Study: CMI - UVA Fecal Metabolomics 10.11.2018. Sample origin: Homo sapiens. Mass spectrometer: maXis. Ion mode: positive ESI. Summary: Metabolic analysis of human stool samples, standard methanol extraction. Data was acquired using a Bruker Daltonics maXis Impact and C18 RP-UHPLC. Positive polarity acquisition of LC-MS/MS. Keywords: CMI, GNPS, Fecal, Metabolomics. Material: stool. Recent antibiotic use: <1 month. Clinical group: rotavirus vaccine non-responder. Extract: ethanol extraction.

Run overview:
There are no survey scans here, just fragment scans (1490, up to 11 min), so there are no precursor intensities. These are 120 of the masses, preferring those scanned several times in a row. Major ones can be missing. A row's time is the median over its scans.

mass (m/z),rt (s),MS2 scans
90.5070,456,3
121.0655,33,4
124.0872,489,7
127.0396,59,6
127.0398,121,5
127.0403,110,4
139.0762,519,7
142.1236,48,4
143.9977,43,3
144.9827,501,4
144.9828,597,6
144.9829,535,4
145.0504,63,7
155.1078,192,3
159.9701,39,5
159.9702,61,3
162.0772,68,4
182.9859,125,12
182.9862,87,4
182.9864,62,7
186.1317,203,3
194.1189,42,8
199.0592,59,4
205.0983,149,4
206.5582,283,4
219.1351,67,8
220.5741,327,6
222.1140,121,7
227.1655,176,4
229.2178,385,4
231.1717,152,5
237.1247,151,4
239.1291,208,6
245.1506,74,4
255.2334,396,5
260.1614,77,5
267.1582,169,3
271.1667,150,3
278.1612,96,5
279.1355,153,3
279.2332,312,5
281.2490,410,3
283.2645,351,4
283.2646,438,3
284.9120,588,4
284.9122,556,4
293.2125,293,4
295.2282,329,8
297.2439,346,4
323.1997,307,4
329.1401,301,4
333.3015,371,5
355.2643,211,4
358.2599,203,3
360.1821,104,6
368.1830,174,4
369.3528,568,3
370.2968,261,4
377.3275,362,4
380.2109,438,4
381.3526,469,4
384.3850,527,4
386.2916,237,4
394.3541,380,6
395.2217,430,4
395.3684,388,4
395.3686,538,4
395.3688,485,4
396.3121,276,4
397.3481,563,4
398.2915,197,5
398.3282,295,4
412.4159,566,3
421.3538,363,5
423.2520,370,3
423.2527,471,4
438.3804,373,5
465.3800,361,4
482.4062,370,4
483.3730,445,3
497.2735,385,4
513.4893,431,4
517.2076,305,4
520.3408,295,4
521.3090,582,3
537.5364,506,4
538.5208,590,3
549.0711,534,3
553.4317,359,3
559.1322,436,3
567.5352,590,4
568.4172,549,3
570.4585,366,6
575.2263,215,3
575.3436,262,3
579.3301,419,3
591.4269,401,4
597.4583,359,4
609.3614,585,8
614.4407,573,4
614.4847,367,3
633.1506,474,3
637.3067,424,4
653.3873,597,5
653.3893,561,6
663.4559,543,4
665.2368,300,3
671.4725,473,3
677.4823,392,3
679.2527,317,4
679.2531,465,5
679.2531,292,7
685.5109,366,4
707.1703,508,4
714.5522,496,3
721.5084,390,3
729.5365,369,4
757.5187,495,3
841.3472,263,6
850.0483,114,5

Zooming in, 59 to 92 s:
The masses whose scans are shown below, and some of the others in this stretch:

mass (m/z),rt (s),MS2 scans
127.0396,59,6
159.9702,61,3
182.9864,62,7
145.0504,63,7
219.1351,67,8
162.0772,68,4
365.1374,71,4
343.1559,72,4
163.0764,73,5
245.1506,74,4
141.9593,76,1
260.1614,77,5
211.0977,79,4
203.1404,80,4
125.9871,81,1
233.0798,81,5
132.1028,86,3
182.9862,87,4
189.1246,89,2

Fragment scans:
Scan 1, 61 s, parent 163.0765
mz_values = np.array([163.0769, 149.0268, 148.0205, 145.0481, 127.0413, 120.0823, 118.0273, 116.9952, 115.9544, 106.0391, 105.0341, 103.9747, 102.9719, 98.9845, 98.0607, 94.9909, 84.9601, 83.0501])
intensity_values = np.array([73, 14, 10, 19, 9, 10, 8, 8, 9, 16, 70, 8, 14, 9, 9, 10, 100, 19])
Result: Ion formula probably C10H11O2+. Much of the strong signal is not assigned to this ion.

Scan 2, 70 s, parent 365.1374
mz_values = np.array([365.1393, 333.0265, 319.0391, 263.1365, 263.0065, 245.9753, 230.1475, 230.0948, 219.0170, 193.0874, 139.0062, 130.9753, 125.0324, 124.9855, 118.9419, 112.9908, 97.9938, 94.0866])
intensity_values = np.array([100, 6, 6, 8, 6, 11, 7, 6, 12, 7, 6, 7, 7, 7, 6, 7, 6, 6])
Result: Composition C20H22NaO5+; not identified further. Another ion of the same compound would help confirm this.

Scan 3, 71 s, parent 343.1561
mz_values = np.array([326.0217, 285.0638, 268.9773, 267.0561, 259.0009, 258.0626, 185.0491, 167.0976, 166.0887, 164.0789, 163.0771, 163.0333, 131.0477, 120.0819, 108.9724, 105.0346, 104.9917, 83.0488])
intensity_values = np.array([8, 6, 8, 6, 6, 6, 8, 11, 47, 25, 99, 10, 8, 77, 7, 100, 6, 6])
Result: Small ions: 120.0819 C8H10N+. Possible markers: 120.0819 (phenylalanine immonium). No formula scored well. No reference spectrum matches.

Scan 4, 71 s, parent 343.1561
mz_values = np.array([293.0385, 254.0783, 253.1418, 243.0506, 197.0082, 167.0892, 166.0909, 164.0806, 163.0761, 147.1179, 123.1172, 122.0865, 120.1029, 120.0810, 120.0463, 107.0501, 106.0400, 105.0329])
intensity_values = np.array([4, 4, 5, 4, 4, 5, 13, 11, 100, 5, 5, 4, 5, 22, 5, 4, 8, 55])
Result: Small ions: 147.1179 C11H15+, 120.0810 C8H10N+, 106.0400 C5H4N3+. Possible markers: 120.0810 (phenylalanine immonium). No formula scored well. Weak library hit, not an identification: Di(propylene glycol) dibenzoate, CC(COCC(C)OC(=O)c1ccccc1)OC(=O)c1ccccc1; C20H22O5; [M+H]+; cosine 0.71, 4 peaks.

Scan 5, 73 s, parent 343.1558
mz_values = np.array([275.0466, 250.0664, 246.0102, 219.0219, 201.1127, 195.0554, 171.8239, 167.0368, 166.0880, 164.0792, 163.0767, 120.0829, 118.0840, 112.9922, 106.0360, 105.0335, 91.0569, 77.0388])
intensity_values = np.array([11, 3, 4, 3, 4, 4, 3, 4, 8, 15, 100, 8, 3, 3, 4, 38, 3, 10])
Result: Likely Di(propylene glycol) dibenzoate, CC(COCC(C)OC(=O)c1ccccc1)OC(=O)c1ccccc1 or a close isomer (C20H22O5, [M+H]+).
Peaks: 77.0388 = C6H5+ | 105.0335 = C7H5O+ | 163.0767 = C10H11O2+ | 201.1127 = C10H17O4+
Ranked candidates for C20H22O5 [M+H]+: Di(propylene glycol) dibenzoate, CC(COCC(C)OC(=O)c1ccccc1)OC(=O)c1ccccc1 0.43 | 2-(2-benzoyloxypropoxy)propyl benzoate, CC(COC(=O)c1ccccc1)OCC(C)OC(=O)c1ccccc1 0.08 | 3-(3-benzoyloxypropoxy)propyl benzoate, O=C(OCCCOCCCOC(=O)c1ccccc1)c1ccccc1 0.07 | none of these 0.42

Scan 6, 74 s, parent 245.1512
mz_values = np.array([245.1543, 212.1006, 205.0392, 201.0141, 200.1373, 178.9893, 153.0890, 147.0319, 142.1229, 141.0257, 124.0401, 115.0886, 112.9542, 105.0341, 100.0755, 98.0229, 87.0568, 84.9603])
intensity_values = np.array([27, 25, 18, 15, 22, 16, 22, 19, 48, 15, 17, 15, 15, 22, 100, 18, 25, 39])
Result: Ion formula probably C11H21N2O4+. Much of the strong signal is not assigned to this ion.

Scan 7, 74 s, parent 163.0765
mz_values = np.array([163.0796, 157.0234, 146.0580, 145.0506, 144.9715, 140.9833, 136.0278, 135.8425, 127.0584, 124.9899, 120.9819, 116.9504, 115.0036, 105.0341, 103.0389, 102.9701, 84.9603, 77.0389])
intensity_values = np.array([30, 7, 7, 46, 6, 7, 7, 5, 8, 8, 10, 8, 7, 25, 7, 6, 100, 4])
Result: Composition C10H11O2+; not identified further. This scan alone may not settle the call. Much of the strong signal is not assigned to this ion.

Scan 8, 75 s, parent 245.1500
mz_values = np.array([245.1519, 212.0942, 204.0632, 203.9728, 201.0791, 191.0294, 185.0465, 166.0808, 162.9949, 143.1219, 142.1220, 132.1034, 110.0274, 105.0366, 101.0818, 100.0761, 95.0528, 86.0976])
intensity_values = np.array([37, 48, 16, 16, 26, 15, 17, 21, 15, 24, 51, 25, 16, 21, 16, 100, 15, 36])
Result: Ion formula probably C11H21N2O4+. Much of the strong signal is not assigned to this ion.

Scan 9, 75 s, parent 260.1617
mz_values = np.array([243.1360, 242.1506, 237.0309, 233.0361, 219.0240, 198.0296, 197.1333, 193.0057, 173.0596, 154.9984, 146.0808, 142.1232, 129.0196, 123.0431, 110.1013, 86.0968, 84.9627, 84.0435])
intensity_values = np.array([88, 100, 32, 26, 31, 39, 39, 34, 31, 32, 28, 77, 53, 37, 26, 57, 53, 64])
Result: C11H22N3O4+; most likely C11H21N3O4 as [M+H]+. No structure assigned. Much of the strong signal is not assigned to this ion.

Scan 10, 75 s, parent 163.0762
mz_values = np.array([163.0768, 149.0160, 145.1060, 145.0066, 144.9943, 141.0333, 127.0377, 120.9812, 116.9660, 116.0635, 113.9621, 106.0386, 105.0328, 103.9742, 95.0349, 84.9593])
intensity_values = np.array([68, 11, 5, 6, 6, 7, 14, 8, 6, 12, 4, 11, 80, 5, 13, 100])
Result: Composition C10H11O2+; not identified further. May be an in-source fragment.

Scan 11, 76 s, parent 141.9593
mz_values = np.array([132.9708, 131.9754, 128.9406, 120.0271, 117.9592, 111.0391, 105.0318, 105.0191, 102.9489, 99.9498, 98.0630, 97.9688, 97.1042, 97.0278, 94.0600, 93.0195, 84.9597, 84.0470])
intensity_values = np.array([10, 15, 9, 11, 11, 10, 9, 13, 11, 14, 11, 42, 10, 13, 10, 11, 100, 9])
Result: Ion formula probably C4NO3S+. Another ion of the same compound would help confirm this. Much of the strong signal is not assigned to this ion.

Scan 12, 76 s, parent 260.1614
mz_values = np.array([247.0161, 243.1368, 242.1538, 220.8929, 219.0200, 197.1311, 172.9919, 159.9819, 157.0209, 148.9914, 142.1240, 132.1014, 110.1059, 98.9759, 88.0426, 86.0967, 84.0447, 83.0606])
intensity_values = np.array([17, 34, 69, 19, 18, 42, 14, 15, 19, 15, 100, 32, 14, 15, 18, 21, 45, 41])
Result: Ion formula probably C11H22N3O4+.

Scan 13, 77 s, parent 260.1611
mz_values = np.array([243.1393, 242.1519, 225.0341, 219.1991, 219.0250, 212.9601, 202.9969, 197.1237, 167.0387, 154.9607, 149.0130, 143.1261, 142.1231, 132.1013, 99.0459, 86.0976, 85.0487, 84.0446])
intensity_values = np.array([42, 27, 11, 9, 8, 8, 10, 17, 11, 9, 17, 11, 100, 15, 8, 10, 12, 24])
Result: Ion formula probably C11H22N3O4+. Class: Carboxylic acids and derivatives.
Peaks: 84.0446 = C4H6NO+ | 86.0976 = C5H12N+ | 132.1013 = C6H14NO2+ | 142.1231 = C8H16NO+ | 242.1519 = C11H20N3O3+ loss of H2O

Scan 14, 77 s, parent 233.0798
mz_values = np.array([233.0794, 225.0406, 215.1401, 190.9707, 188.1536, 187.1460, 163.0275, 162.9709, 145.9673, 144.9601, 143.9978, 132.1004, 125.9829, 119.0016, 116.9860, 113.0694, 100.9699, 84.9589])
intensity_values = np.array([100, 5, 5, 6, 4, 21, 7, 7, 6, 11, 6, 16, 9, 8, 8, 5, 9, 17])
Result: Composition C11H14NaO4+; not identified further. Another ion of the same compound would help confirm this.

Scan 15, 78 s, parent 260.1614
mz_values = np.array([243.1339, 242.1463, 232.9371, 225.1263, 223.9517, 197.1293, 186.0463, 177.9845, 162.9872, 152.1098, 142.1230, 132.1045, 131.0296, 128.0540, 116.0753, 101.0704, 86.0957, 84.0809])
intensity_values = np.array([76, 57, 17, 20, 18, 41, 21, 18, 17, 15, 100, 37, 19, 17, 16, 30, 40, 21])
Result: Composition C11H22N3O4+; not identified further.

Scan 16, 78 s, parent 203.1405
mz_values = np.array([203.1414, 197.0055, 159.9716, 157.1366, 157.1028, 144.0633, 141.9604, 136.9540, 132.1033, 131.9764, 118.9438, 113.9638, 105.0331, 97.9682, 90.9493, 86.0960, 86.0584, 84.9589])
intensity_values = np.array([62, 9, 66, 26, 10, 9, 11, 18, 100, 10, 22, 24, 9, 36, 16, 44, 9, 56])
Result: C9H19N2O3+; most likely C9H18N2O3 as [M+H]+. No structure assigned. Much of the strong signal is not assigned to this ion.

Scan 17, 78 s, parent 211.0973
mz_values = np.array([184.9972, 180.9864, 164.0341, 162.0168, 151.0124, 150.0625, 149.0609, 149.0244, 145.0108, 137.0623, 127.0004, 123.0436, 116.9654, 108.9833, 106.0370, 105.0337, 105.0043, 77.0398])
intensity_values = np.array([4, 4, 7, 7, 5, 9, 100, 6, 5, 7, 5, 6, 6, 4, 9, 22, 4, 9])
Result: [M+H]+ of C11H14O4, probably 2-(2-Hydroxyethoxy)ethyl benzoate, O=C(OCCOCCO)c1ccccc1. Class: Benzene and substituted derivatives. This scan alone may not settle the call.
Peaks: 77.0398 = C6H5+ phenyl | 105.0337 = C7H5O+ benzoyl | 123.0436 = C7H7O2+ (piece *OC(=O)c1ccccc1) | 149.0244 = C8H5O3+ | 149.0609 = C9H9O2+ (piece *CCOC(=O)c1ccccc1)
Ranked candidates for C11H14O4 [M+H]+: 2-(2-Hydroxyethoxy)ethyl benzoate, O=C(OCCOCCO)c1ccccc1 0.77 | none of these 0.23

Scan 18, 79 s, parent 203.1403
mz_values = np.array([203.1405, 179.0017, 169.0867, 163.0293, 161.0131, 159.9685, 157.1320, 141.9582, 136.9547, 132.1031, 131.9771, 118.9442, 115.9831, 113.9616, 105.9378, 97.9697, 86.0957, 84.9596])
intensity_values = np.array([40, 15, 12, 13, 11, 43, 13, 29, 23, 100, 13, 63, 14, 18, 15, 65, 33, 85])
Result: C9H19N2O3+; most likely C9H18N2O3 as [M+H]+. No structure assigned. Much of the strong signal is not assigned to this ion.

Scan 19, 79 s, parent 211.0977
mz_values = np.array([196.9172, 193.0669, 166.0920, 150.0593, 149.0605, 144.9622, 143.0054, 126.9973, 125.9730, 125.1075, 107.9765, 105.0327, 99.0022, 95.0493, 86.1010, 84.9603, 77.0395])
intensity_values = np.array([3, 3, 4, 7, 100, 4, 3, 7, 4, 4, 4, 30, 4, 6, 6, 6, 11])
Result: [M+H]+ of C11H14O4, probably 2-(2-Hydroxyethoxy)ethyl benzoate, O=C(OCCOCCO)c1ccccc1. This scan alone may not settle the call.
Peaks: 77.0395 = C6H5+ phenyl | 95.0493 = C6H7O+ | 149.0605 = C9H9O2+ (piece *CCOC(=O)c1ccccc1)
Ranked candidates for C11H14O4 [M+H]+: 2-(2-Hydroxyethoxy)ethyl benzoate, O=C(OCCOCCO)c1ccccc1 0.77 | none of these 0.23

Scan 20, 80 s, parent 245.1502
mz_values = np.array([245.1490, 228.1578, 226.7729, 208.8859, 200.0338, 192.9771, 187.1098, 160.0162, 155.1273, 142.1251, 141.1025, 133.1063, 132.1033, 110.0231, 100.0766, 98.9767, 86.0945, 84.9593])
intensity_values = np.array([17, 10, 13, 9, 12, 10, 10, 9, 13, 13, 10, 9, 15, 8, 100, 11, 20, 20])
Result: C11H21N2O4+; most likely C11H20N2O4 as [M+H]+. No structure assigned. Class: Carboxylic acids and derivatives.
Peaks: 100.0766 = C5H10NO+ | 110.0231 = C5H4NO2+ | 132.1033 = C6H14NO2+ | 141.1025 = C7H13N2O+ | 245.1490 = C11H21N2O4+ precursor

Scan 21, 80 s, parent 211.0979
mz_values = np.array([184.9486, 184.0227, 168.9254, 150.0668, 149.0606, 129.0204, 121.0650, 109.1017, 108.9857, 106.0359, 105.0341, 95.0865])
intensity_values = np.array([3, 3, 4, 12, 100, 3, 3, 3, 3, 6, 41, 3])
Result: [M+H]+ of C11H14O4, probably 2-(2-Hydroxyethoxy)ethyl benzoate, O=C(OCCOCCO)c1ccccc1. This scan alone may not settle the call.
Peaks: 105.0341 = C7H5O+ benzoyl | 149.0606 = C9H9O2+ (piece *CCOC(=O)c1ccccc1)
Ranked candidates for C11H14O4 [M+H]+: 2-(2-Hydroxyethoxy)ethyl benzoate, O=C(OCCOCCO)c1ccccc1 0.77 | none of these 0.23

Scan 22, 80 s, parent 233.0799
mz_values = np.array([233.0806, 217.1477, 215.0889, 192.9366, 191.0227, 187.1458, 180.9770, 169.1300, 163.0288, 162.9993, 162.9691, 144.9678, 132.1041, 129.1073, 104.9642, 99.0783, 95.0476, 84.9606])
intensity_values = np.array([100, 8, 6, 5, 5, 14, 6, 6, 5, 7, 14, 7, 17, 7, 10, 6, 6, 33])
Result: Composition C11H14NaO4+; not identified further. Another ion of the same compound would help confirm this.

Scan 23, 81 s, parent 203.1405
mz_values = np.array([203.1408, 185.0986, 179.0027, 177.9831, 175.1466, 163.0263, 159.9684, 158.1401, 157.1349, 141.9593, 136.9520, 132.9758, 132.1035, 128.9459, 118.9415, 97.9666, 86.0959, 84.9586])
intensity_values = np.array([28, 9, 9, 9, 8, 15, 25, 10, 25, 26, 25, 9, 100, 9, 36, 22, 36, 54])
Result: C9H19N2O3+; most likely C9H18N2O3 as [M+H]+. No structure assigned. Much of the strong signal is not assigned to this ion.

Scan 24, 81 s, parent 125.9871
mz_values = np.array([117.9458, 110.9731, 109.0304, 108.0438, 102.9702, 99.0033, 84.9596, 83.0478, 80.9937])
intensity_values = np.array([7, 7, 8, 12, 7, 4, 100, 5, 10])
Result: Likely inorganic or metal-containing ion.

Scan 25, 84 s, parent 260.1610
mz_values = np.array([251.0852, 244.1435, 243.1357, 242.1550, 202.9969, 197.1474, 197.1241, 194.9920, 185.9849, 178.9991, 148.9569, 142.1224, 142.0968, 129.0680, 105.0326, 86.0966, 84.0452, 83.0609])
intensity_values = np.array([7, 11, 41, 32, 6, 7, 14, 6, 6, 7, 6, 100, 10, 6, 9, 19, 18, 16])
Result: C11H22N3O4+; most likely C11H21N3O4 as [M+H]+. No structure assigned.
Peaks: 83.0609 = C4H7N2+ | 84.0452 = C4H6NO+ | 86.0966 = C5H12N+ | 142.1224 = C8H16NO+ | 243.1357 = C11H19N2O4+ loss of NH3

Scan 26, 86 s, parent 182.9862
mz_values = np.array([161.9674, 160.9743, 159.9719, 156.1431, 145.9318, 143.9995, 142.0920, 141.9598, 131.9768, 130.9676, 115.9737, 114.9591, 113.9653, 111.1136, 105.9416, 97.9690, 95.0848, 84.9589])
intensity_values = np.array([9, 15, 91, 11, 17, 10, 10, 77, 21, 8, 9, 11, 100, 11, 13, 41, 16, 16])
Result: Likely inorganic or metal-containing ion. This scan alone may not settle the call.

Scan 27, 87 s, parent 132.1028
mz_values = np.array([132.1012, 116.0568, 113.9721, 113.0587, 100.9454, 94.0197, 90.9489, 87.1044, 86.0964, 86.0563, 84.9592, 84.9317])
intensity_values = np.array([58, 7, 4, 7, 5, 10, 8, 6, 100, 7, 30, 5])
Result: C6H14NO2+; most likely C6H13NO2 as [M+H]+. No structure assigned. Class: Carboxylic acids and derivatives. This scan alone may not settle the call.
Peaks: 86.0964 = C5H12N+ loss of CH2O2 | 132.1012 = C6H14NO2+ precursor
Ranked candidates for C6H13NO2 [M+H]+: Isoleucine, CCC(C)C(N)C(=O)O 0.27 | Leucine, CC(C)CC(N)C(=O)O 0.04 | none of these 0.69

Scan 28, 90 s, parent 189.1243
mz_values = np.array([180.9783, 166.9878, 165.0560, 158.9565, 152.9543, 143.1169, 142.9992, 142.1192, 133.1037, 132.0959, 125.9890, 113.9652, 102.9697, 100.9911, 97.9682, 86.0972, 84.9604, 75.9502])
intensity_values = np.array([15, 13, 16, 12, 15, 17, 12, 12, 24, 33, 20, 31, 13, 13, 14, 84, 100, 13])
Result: C8H17N2O3+; most likely C8H16N2O3 as [M+H]+. No structure assigned. Much of the strong signal is not assigned to this ion.

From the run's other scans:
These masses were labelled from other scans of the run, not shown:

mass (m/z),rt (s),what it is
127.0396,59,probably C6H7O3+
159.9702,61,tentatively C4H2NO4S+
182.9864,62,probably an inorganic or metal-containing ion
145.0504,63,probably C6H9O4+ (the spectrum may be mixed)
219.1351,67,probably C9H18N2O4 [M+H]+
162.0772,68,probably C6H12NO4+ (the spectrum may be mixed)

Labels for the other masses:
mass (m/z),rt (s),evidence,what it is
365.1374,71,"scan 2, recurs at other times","probably C20H22NaO5+ (perhaps background, or a peak's tail)"
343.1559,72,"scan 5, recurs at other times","likely Di(propylene glycol) dibenzoate or an isomer, C20H22O5 [M+H]+, usually a lab contaminant (perhaps background, or a peak's tail)"
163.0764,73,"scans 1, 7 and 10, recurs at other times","tentatively C10H11O2+ (the spectrum may be mixed) (perhaps background, or a peak's tail)"
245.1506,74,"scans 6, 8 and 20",probably C11H20N2O4 [M+H]+
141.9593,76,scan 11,tentatively C4NO3S+ (the spectrum may be mixed)
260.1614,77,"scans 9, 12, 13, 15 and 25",probably C11H21N3O4 [M+H]+ (the spectrum may be mixed)
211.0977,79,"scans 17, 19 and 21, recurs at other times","likely 2-(2-Hydroxyethoxy)ethyl benzoate, C11H14O4 [M+H]+, usually a lab contaminant (perhaps background, or a peak's tail)"
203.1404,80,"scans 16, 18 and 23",probably C9H18N2O3 [M+H]+ (the spectrum may be mixed)
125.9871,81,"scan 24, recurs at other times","probably an inorganic or metal-containing ion (perhaps background, or a peak's tail)"
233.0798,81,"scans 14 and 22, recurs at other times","probably C11H14NaO4+ (perhaps background, or a peak's tail)"
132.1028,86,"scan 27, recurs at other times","probably C6H13NO2 [M+H]+ (perhaps background, or a peak's tail)"
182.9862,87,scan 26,probably an inorganic or metal-containing ion
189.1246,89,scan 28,probably C8H16N2O3 [M+H]+ (the spectrum may be mixed)